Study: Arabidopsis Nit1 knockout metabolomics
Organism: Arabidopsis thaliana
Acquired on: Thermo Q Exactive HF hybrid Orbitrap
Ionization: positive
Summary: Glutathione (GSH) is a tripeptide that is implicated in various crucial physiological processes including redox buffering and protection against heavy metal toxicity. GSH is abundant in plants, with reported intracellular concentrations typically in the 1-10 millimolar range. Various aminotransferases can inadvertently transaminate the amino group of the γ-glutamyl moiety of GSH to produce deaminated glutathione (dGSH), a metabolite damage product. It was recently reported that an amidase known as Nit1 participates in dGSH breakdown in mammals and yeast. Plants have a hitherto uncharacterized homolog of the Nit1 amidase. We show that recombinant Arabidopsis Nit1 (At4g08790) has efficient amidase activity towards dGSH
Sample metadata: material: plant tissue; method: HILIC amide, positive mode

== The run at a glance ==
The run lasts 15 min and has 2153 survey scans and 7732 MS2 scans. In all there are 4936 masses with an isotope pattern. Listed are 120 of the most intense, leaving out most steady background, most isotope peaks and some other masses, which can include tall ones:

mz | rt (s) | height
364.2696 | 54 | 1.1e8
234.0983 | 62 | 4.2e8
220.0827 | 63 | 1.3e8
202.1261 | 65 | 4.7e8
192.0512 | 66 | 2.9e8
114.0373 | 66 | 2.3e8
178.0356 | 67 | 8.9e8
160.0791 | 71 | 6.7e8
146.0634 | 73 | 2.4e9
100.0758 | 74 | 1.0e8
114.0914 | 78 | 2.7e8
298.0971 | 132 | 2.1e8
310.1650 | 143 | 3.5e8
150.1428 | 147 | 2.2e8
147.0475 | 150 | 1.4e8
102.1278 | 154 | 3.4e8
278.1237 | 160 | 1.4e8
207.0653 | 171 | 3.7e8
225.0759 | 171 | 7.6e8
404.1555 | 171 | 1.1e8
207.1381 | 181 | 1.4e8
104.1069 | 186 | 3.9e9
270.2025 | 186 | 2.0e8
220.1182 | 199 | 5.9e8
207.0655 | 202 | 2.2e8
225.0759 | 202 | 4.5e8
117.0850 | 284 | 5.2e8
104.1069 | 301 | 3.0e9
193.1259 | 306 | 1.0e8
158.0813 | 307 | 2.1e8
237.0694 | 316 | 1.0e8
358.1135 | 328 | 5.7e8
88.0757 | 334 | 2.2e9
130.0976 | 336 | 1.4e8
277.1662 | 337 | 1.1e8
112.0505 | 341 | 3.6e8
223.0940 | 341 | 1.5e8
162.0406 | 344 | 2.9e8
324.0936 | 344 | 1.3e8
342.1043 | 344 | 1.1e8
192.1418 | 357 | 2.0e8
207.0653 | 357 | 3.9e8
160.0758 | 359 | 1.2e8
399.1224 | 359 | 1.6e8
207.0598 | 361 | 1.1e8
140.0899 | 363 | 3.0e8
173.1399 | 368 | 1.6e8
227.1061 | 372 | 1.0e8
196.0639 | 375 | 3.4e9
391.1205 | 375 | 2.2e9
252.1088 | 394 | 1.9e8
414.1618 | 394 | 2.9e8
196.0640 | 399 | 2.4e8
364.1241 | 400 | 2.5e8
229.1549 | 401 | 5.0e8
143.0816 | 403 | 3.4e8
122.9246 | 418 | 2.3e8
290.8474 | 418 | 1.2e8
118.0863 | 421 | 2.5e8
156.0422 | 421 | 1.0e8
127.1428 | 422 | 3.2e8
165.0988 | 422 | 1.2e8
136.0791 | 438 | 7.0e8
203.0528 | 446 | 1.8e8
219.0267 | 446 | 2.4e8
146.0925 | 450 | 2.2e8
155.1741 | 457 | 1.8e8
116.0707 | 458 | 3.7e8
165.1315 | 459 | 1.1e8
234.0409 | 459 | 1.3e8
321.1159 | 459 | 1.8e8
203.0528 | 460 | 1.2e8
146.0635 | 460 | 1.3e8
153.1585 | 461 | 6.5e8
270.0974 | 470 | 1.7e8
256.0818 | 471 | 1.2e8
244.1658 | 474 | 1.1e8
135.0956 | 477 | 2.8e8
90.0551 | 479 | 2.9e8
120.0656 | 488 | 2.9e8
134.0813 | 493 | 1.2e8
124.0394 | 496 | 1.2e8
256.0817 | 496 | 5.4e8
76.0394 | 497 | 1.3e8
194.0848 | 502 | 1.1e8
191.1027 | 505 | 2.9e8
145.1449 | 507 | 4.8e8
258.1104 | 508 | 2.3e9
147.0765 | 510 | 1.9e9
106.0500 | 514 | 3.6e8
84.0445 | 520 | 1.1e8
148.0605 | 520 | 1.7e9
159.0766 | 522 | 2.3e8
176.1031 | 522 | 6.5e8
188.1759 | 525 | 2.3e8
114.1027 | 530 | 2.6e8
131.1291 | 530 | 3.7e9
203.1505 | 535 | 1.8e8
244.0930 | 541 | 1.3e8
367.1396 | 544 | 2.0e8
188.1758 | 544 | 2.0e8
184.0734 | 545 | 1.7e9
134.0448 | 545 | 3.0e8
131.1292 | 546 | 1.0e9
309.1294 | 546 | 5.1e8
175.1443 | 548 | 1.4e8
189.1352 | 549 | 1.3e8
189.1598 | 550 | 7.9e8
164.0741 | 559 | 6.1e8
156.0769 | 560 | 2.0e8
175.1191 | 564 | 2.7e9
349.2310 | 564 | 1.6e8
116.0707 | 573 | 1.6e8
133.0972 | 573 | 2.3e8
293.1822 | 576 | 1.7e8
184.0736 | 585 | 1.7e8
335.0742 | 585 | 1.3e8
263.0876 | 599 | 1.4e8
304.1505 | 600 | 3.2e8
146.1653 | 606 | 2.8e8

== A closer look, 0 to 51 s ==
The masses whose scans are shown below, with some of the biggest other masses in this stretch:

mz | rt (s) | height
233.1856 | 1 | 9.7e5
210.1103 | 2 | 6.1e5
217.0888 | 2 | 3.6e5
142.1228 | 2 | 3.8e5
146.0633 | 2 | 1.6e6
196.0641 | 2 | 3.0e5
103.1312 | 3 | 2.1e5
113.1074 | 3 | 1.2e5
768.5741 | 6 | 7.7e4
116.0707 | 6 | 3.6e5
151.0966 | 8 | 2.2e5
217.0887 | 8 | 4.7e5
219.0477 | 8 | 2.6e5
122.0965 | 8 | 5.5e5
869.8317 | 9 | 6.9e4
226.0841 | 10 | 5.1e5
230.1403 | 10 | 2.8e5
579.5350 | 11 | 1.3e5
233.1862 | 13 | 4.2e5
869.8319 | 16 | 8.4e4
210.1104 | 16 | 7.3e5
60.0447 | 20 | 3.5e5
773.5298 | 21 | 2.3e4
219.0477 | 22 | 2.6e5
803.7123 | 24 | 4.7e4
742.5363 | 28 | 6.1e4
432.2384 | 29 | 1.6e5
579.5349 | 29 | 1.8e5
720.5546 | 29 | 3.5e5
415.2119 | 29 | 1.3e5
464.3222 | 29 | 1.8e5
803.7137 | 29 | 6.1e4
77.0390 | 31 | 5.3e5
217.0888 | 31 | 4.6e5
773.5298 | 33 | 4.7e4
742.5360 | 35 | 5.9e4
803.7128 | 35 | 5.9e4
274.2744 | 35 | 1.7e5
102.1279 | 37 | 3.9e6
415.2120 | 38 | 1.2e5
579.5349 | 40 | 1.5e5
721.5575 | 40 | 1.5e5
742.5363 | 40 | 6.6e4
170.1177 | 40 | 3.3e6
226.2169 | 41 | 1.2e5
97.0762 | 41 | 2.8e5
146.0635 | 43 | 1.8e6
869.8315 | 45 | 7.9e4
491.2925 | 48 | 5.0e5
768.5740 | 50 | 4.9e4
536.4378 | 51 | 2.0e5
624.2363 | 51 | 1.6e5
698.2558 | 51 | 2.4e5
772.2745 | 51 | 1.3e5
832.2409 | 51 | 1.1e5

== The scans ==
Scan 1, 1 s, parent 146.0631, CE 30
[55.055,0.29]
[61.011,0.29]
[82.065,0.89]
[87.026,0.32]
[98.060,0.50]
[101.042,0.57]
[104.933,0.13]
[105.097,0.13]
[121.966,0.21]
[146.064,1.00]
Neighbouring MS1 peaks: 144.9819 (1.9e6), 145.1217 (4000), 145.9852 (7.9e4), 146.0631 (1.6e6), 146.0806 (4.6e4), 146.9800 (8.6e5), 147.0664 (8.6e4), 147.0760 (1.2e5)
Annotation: [M+H]+ of C6H11NOS; best candidate, uncertain: 5-methylsulfinylpentyl nitrile, C[S+]([O-])CCCCC#N.
Peak assignments: 146.064: C6H12NOS+ (precursor) | 101.042: C5H9S+ (loss of CH3NO) | 98.060: C5H8NO+ (loss of CH4S) | 87.026: C4H7S+ (loss of C2H5NO) | 82.065: C5H8N+ (loss of CH4OS) | 61.011: C2H5S+ (loss of C4H7NO) | 55.055: C4H7+ (loss of C2H5NOS)
Structure candidates for C6H11NOS [M+H]+, most likely first: 53% 5-methylsulfinylpentyl nitrile, C[S+]([O-])CCCCC#N | 47% other

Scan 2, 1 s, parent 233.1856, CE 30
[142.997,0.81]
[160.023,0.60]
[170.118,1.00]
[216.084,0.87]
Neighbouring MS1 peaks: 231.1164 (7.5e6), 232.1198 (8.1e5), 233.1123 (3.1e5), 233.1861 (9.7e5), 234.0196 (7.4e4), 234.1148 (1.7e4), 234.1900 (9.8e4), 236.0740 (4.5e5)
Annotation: Best ion formula, uncertain: C11H25N2O3+. Much of the strong signal is not assigned to this ion.

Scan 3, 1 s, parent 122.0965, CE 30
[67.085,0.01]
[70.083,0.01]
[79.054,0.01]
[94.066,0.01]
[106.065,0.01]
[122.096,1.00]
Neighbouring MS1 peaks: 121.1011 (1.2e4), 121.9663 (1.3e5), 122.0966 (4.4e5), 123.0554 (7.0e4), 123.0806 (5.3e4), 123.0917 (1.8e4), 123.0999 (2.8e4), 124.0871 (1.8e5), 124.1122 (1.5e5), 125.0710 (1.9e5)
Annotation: C8H12N+; most likely C8H11N as [M+H]+. No structure assigned.
Peak assignments: 122.096: C8H12N+ (precursor) | 106.065: C7H8N+ (loss of CH4) | 94.066: C6H8N+ (loss of C2H4) | 79.054: C6H7+ (loss of C2H5N)
Structure candidates for C8H11N [M+H]+, most likely first: 30% 5-Ethyl-2-methylpyridine, CCc1ccc(C)nc1 | 6% 2-Ethylaniline, CCc1ccccc1N | 5% 4-ethylaniline, CCc1ccc(N)cc1 | 59% other

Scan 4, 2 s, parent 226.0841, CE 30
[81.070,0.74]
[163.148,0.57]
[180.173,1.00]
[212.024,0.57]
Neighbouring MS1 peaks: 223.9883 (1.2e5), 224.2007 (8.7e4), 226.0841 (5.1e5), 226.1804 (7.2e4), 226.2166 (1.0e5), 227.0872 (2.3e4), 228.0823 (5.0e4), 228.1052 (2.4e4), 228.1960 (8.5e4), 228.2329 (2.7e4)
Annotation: The ion is C9H17KNO3+. Another ion of the same compound would help confirm this.

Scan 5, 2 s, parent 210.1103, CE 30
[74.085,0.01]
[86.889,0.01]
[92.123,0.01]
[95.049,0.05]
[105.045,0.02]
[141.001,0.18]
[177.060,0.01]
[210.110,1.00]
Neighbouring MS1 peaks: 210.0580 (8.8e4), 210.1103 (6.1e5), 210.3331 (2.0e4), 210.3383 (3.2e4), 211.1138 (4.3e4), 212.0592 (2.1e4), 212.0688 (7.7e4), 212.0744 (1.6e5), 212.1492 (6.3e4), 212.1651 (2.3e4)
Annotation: The ion is C9H17NNaO3+. Another ion of the same compound would help confirm this.

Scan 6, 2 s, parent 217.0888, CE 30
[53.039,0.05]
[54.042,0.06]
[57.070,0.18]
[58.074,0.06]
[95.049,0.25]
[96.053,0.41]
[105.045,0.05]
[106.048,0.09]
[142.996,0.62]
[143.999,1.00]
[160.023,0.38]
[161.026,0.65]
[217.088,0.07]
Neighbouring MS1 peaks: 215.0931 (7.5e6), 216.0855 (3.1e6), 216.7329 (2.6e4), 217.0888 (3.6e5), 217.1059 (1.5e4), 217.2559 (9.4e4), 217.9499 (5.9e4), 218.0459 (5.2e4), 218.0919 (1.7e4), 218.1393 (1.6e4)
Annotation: Likely magnesium adduct ion: MgC4H16N3O4Na+.

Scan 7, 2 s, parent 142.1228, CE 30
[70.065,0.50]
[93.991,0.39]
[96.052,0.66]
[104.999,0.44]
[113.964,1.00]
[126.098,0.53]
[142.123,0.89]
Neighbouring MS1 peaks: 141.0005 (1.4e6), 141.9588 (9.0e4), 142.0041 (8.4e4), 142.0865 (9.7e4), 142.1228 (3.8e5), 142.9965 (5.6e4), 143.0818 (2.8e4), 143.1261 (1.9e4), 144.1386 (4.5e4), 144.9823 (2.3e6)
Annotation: Best ion formula, uncertain: C8H16NO+. Possibly formed in the source. Much of the strong signal is not assigned to this ion.

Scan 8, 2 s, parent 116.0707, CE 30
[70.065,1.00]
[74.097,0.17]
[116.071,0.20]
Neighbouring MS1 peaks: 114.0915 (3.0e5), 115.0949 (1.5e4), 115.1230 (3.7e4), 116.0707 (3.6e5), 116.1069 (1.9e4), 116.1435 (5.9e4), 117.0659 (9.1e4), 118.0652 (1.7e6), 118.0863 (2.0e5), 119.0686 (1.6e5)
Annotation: Likely Proline, O=C(O)C1CCCN1 or a close isomer (C5H9NO2, [M+H]+). Class: Carboxylic acids and derivatives.
Peak assignments: 116.071: C5H10NO2+ (precursor) | 70.065: C4H8N+ (loss of CH2O2)
Structure candidates for C5H9NO2 [M+H]+, most likely first: 44% Proline, O=C(O)C1CCCN1 | 3% 2-(prop-1-enylamino)acetic acid, CC=CNCC(=O)O | 53% other

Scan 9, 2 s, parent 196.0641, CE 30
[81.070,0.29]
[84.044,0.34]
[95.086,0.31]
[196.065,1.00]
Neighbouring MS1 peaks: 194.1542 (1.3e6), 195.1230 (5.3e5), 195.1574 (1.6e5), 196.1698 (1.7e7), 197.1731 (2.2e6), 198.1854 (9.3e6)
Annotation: Likely MES, O=S(=O)(O)CCN1CCOCC1 (C6H13NO4S, [M+H]+). This scan alone may not settle the call. The spectrum may be mixed.
Peak assignments: 196.065: C6H14NO4S+ (precursor) | 84.044: C4H6NO+ | 81.070: C6H9+
Structure candidates for C6H13NO4S [M+H]+, most likely first: 88% MES, O=S(=O)(O)CCN1CCOCC1 | 12% other

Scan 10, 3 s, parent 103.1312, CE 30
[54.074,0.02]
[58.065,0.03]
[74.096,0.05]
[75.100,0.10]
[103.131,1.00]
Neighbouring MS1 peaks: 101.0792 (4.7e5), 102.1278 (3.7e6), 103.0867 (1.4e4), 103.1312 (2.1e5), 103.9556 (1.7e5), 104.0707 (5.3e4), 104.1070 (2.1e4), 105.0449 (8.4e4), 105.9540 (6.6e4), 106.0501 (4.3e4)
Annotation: The ion is C6H16N+. What was isolated is the M+1 isotope of that ion.

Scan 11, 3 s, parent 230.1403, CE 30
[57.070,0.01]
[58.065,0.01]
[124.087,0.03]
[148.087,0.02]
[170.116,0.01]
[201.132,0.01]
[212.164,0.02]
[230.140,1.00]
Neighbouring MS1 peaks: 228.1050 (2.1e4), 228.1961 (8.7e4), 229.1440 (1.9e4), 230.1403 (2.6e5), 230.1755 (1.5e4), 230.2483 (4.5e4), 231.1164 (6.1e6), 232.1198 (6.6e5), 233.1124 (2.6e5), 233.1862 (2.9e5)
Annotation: Best ion formula, uncertain: C12H16N5+. This scan alone may not settle the call.
Peak assignments: 230.140: C12H16N5+ (precursor) | 148.087: C8H10N3+ (loss of C4H6N2) | 124.087: C6H10N3+ | 58.065: C3H8N+ | 57.070: C4H9+

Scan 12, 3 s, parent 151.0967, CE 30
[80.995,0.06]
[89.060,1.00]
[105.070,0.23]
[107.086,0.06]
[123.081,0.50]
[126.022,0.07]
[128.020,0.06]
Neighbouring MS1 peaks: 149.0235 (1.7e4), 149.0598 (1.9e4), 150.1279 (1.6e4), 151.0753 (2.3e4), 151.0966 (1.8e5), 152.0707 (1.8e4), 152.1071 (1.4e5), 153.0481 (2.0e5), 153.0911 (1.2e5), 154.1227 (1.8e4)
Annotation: [M+H]+ of C6H14O4; best candidate, uncertain: Triethylene glycol, OCCOCCOCCO. Class: Organooxygen compounds.
Peak assignments: 89.060: C4H9O2+ (loss of C2H6O2)
Structure candidates for C6H14O4 [M+H]+, most likely first: 66% Triethylene glycol, OCCOCCOCCO | 34% other

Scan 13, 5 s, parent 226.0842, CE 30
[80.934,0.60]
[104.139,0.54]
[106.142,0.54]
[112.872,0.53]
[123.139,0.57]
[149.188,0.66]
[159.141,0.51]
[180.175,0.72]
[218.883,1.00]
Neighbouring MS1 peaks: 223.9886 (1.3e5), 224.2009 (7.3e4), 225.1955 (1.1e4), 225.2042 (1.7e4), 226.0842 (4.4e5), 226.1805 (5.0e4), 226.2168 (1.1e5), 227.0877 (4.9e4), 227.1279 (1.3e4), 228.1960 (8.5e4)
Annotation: The ion is C9H17KNO3+. Another ion of the same compound would help confirm this.

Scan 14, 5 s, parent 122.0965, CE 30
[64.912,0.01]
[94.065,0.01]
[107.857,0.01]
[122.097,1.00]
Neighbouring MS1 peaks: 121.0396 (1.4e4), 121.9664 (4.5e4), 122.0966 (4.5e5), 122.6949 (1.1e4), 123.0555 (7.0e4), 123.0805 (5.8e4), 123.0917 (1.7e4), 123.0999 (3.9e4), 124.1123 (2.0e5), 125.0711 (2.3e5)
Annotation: C8H12N+; most likely C8H11N as [M+H]+. No structure assigned.

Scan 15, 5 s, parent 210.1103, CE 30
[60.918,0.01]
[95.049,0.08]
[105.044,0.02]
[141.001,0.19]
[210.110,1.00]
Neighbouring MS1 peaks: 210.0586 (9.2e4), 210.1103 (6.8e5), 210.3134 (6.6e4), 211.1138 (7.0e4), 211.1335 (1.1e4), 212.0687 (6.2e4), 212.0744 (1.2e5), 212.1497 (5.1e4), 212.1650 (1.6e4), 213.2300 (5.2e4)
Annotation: Best ion formula, uncertain: C9H17NNaO3+. Another ion of the same compound would help confirm this.

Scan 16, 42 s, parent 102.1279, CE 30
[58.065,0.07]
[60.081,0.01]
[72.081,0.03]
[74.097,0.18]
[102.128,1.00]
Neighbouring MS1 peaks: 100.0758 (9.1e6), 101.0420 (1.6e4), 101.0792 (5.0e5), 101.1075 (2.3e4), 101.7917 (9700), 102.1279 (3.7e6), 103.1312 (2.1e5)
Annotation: C6H16N+; most likely C6H15N as [M+H]+. No structure assigned. Class: Organonitrogen compounds.
Peak assignments: 102.128: C6H16N+ (precursor) | 74.097: C4H12N+ (loss of C2H4) | 72.081: C4H10N+ (loss of C2H6) | 60.081: C3H10N+ (loss of C3H6) | 58.065: C3H8N+ (loss of C3H8)
Structure candidates for C6H15N [M+H]+, most likely first: 45% Triethylamine, CCN(CC)CC | 55% other

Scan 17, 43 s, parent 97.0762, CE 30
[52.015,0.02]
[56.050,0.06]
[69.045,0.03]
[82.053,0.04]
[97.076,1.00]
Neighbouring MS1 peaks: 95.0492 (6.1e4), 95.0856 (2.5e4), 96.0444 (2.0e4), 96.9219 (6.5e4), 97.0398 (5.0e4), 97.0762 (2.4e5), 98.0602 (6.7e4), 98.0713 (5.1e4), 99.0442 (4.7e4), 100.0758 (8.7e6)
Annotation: The ion is C5H9N2+.
Peak assignments: 97.076: C5H9N2+ (precursor) | 69.045: C3H5N2+ (loss of C2H4) | 56.050: C3H6N+ (loss of C2H3N)

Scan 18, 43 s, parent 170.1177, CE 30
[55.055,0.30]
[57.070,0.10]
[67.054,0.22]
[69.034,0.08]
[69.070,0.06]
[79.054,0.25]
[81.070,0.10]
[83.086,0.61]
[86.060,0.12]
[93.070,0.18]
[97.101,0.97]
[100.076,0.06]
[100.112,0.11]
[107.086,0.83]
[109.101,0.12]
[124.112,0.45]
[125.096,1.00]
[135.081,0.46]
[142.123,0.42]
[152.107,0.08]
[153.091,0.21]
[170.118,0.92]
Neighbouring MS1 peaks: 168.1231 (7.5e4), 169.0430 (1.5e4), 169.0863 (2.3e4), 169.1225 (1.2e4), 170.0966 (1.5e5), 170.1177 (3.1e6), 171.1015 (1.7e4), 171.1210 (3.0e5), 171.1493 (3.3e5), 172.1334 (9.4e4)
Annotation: The ion is C9H16NO2+.
Peak assignments: 170.118: C9H16NO2+ (precursor) | 153.091: C9H13O2+ (loss of NH3) | 152.107: C9H14NO+ (loss of H2O) | 142.123: C8H16NO+ (loss of CO) | 135.081: C9H11O+ (loss of H2O + NH3) | 125.096: C8H13O+ (loss of CH3NO) | 124.112: C8H14N+ (loss of CH2O2) | 109.101: C8H13+ (loss of CH3NO2) | 107.086: C8H11+ (loss of CH5NO2) | 100.112: C6H14N+ (loss of C3H2O2) | 100.076: C5H10NO+ (loss of C4H6O) | 97.101: C7H13+ (loss of C2H3NO2) | 93.070: C7H9+ (loss of C2H7NO2) | 86.060: C4H8NO+ (loss of C5H8O) | 83.086: C6H11+ (loss of C3H5NO2) | 81.070: C6H9+ (loss of C3H7NO2) | 79.054: C6H7+ (loss of C3H9NO2) | 69.070: C5H9+ | 69.034: C4H5O+ | 67.054: C5H7+ | 57.070: C4H9+ | 55.055: C4H7+

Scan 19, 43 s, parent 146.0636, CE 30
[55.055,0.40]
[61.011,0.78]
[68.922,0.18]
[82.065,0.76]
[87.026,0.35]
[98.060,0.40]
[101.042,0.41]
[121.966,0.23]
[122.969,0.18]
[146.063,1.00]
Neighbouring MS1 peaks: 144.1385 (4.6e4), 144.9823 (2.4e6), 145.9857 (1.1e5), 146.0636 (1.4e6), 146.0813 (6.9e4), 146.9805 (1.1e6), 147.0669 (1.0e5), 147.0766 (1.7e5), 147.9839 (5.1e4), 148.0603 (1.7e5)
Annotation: The ion is C6H12NOS+.
Peak assignments: 146.063: C6H12NOS+ (precursor) | 101.042: C5H9S+ (loss of CH3NO) | 98.060: C5H8NO+ (loss of CH4S) | 87.026: C4H7S+ (loss of C2H5NO) | 82.065: C5H8N+ (loss of CH4OS) | 61.011: C2H5S+ (loss of C4H7NO) | 55.055: C4H7+ (loss of C2H5NOS)

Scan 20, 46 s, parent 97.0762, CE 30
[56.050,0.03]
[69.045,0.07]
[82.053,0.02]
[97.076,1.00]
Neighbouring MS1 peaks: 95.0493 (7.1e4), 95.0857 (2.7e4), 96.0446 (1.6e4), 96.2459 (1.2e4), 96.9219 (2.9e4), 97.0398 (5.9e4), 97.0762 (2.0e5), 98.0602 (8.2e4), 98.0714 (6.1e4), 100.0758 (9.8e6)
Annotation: The ion is C5H9N2+.
Peak assignments: 97.076: C5H9N2+ (precursor) | 69.045: C3H5N2+ (loss of C2H4) | 56.050: C3H6N+ (loss of C2H3N)

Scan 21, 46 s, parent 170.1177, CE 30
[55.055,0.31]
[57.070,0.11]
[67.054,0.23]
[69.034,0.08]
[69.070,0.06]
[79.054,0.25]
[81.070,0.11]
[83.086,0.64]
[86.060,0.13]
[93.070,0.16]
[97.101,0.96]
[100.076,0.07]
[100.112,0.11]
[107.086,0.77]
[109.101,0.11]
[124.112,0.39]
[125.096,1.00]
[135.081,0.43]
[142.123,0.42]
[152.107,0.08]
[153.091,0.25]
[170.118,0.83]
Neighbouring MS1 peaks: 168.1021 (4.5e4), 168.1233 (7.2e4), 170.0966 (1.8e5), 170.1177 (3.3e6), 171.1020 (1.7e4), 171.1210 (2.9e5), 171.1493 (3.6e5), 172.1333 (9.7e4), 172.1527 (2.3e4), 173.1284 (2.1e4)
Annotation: The ion is C9H16NO2+.
Peak assignments: 170.118: C9H16NO2+ (precursor) | 153.091: C9H13O2+ (loss of NH3) | 152.107: C9H14NO+ (loss of H2O) | 142.123: C8H16NO+ (loss of CO) | 135.081: C9H11O+ (loss of H2O + NH3) | 125.096: C8H13O+ (loss of CH3NO) | 124.112: C8H14N+ (loss of CH2O2) | 109.101: C8H13+ (loss of CH3NO2) | 107.086: C8H11+ (loss of CH5NO2) | 100.112: C6H14N+ (loss of C3H2O2) | 100.076: C5H10NO+ (loss of C4H6O) | 97.101: C7H13+ (loss of C2H3NO2) | 93.070: C7H9+ (loss of C2H7NO2) | 86.060: C4H8NO+ (loss of C5H8O) | 83.086: C6H11+ (loss of C3H5NO2) | 81.070: C6H9+ (loss of C3H7NO2) | 79.054: C6H7+ (loss of C3H9NO2) | 69.070: C5H9+ | 69.034: C4H5O+ | 67.054: C5H7+ | 57.070: C4H9+ | 55.055: C4H7+

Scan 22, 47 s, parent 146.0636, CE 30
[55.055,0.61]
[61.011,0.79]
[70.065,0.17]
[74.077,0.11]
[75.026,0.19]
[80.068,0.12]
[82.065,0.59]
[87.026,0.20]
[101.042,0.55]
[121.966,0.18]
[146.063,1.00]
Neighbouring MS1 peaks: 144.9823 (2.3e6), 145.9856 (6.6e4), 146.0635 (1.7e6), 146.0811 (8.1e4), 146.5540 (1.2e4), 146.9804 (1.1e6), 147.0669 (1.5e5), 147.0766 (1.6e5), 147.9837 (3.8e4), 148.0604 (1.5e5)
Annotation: The ion is C6H12NOS+.
Peak assignments: 146.063: C6H12NOS+ (precursor) | 101.042: C5H9S+ (loss of CH3NO) | 87.026: C4H7S+ (loss of C2H5NO) | 82.065: C5H8N+ (loss of CH4OS) | 75.026: C3H7S+ (loss of C3H5NO) | 70.065: C4H8N+ (loss of C2H4OS) | 61.011: C2H5S+ (loss of C4H7NO) | 55.055: C4H7+ (loss of C2H5NOS)

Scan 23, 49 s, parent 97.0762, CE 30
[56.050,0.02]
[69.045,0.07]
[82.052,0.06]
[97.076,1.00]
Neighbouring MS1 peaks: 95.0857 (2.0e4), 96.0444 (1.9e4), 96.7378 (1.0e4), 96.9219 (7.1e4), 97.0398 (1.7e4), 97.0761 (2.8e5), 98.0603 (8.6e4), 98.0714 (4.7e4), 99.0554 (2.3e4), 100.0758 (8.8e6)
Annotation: The ion is C5H9N2+.
Peak assignments: 97.076: C5H9N2+ (precursor) | 69.045: C3H5N2+ (loss of C2H4) | 56.050: C3H6N+ (loss of C2H3N)
Structure candidates, most likely first: 25% 2-ethyl-1H-imidazole, CCc1ncc[nH]1 as [M+H]+ | 6% 1,3-dimethylimidazolium, Cn1cc[n+](C)c1 as [M]+ | 69% other

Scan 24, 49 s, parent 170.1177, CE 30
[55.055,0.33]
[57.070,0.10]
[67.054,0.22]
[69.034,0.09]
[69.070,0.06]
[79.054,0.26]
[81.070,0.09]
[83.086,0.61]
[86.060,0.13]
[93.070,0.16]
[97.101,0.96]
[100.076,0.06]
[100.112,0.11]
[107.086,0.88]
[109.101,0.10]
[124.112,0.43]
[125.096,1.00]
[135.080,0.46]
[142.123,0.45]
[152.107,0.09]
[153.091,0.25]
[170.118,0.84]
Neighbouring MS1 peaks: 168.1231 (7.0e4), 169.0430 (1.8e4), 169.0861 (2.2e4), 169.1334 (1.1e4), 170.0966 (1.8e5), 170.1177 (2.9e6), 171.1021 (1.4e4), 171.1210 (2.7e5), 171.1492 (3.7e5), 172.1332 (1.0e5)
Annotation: The ion is C9H16NO2+.
Peak assignments: 170.118: C9H16NO2+ (precursor) | 153.091: C9H13O2+ (loss of NH3) | 152.107: C9H14NO+ (loss of H2O) | 142.123: C8H16NO+ (loss of CO) | 135.080: C9H11O+ (loss of H2O + NH3) | 125.096: C8H13O+ (loss of CH3NO) | 124.112: C8H14N+ (loss of CH2O2) | 109.101: C8H13+ (loss of CH3NO2) | 107.086: C8H11+ (loss of CH5NO2) | 100.112: C6H14N+ (loss of C3H2O2) | 100.076: C5H10NO+ (loss of C4H6O) | 97.101: C7H13+ (loss of C2H3NO2) | 93.070: C7H9+ (loss of C2H7NO2) | 86.060: C4H8NO+ (loss of C5H8O) | 83.086: C6H11+ (loss of C3H5NO2) | 81.070: C6H9+ (loss of C3H7NO2) | 79.054: C6H7+ (loss of C3H9NO2) | 69.070: C5H9+ | 69.034: C4H5O+ | 67.054: C5H7+ | 57.070: C4H9+ | 55.055: C4H7+

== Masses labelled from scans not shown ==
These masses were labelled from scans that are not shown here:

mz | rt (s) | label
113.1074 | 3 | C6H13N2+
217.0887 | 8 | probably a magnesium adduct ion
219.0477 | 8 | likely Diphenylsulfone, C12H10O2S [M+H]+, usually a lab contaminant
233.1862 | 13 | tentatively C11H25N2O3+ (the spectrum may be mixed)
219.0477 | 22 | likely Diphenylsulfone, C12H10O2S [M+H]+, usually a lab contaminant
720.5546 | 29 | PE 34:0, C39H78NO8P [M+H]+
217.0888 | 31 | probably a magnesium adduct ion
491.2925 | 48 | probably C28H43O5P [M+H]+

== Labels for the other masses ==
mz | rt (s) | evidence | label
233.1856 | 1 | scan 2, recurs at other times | tentatively C11H25N2O3+ (the spectrum may be mixed) (perhaps background, or a peak's tail)
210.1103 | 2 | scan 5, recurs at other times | probably C9H17NNaO3+ (perhaps background, or a peak's tail)
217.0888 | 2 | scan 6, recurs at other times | probably a magnesium adduct ion (perhaps background, or a peak's tail)
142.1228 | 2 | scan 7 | tentatively C8H16NO+ (the spectrum may be mixed)
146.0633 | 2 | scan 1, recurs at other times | tentatively 5-methylsulfinylpentyl nitrile, C6H11NOS [M+H]+ (perhaps background, or a peak's tail)
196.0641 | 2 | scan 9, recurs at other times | likely MES, C6H13NO4S [M+H]+ (the spectrum may be mixed), usually a lab contaminant (perhaps background, or a peak's tail)
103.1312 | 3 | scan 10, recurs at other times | perhaps an isotope peak of C6H16N+ (perhaps background, or a peak's tail)
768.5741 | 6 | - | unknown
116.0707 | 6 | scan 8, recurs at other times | likely Proline or an isomer, C5H9NO2 [M+H]+ (perhaps background, or a peak's tail)
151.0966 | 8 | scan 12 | tentatively Triethylene glycol, C6H14O4 [M+H]+, usually a lab contaminant
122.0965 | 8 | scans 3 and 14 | probably C8H11N [M+H]+
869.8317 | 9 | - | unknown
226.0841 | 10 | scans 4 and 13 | probably C9H17KNO3+
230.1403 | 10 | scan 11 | tentatively C12H16N5+
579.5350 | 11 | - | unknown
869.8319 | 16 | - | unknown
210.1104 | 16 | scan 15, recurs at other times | tentatively C9H17NNaO3+ (perhaps background, or a peak's tail)
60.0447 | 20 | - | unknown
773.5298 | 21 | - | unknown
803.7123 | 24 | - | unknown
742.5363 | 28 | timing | probably [M+Na]+ of the molecule that gives 720.5546 (PE 34:0)
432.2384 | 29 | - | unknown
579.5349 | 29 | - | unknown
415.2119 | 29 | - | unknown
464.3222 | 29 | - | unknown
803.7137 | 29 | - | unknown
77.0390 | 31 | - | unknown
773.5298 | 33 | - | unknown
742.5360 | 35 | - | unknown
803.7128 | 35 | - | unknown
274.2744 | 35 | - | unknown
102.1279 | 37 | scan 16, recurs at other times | probably C6H15N [M+H]+ (perhaps background, or a peak's tail)
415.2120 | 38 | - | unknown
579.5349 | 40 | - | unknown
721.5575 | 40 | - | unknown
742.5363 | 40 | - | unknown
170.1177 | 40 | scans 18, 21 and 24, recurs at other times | C9H16NO2+ (perhaps background, or a peak's tail)
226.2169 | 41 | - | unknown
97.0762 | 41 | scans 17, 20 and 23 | C5H9N2+
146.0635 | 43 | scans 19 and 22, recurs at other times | C6H12NOS+ (perhaps background, or a peak's tail)
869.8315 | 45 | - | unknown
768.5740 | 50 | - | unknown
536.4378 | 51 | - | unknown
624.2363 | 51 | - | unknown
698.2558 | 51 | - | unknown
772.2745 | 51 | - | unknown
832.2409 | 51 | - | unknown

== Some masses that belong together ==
- At 29 s, 2 masses probably come from one molecule, PE 34:0 (C39H78NO8P): 720.5546 [M+H]+ and 742.5363 [M+Na]+.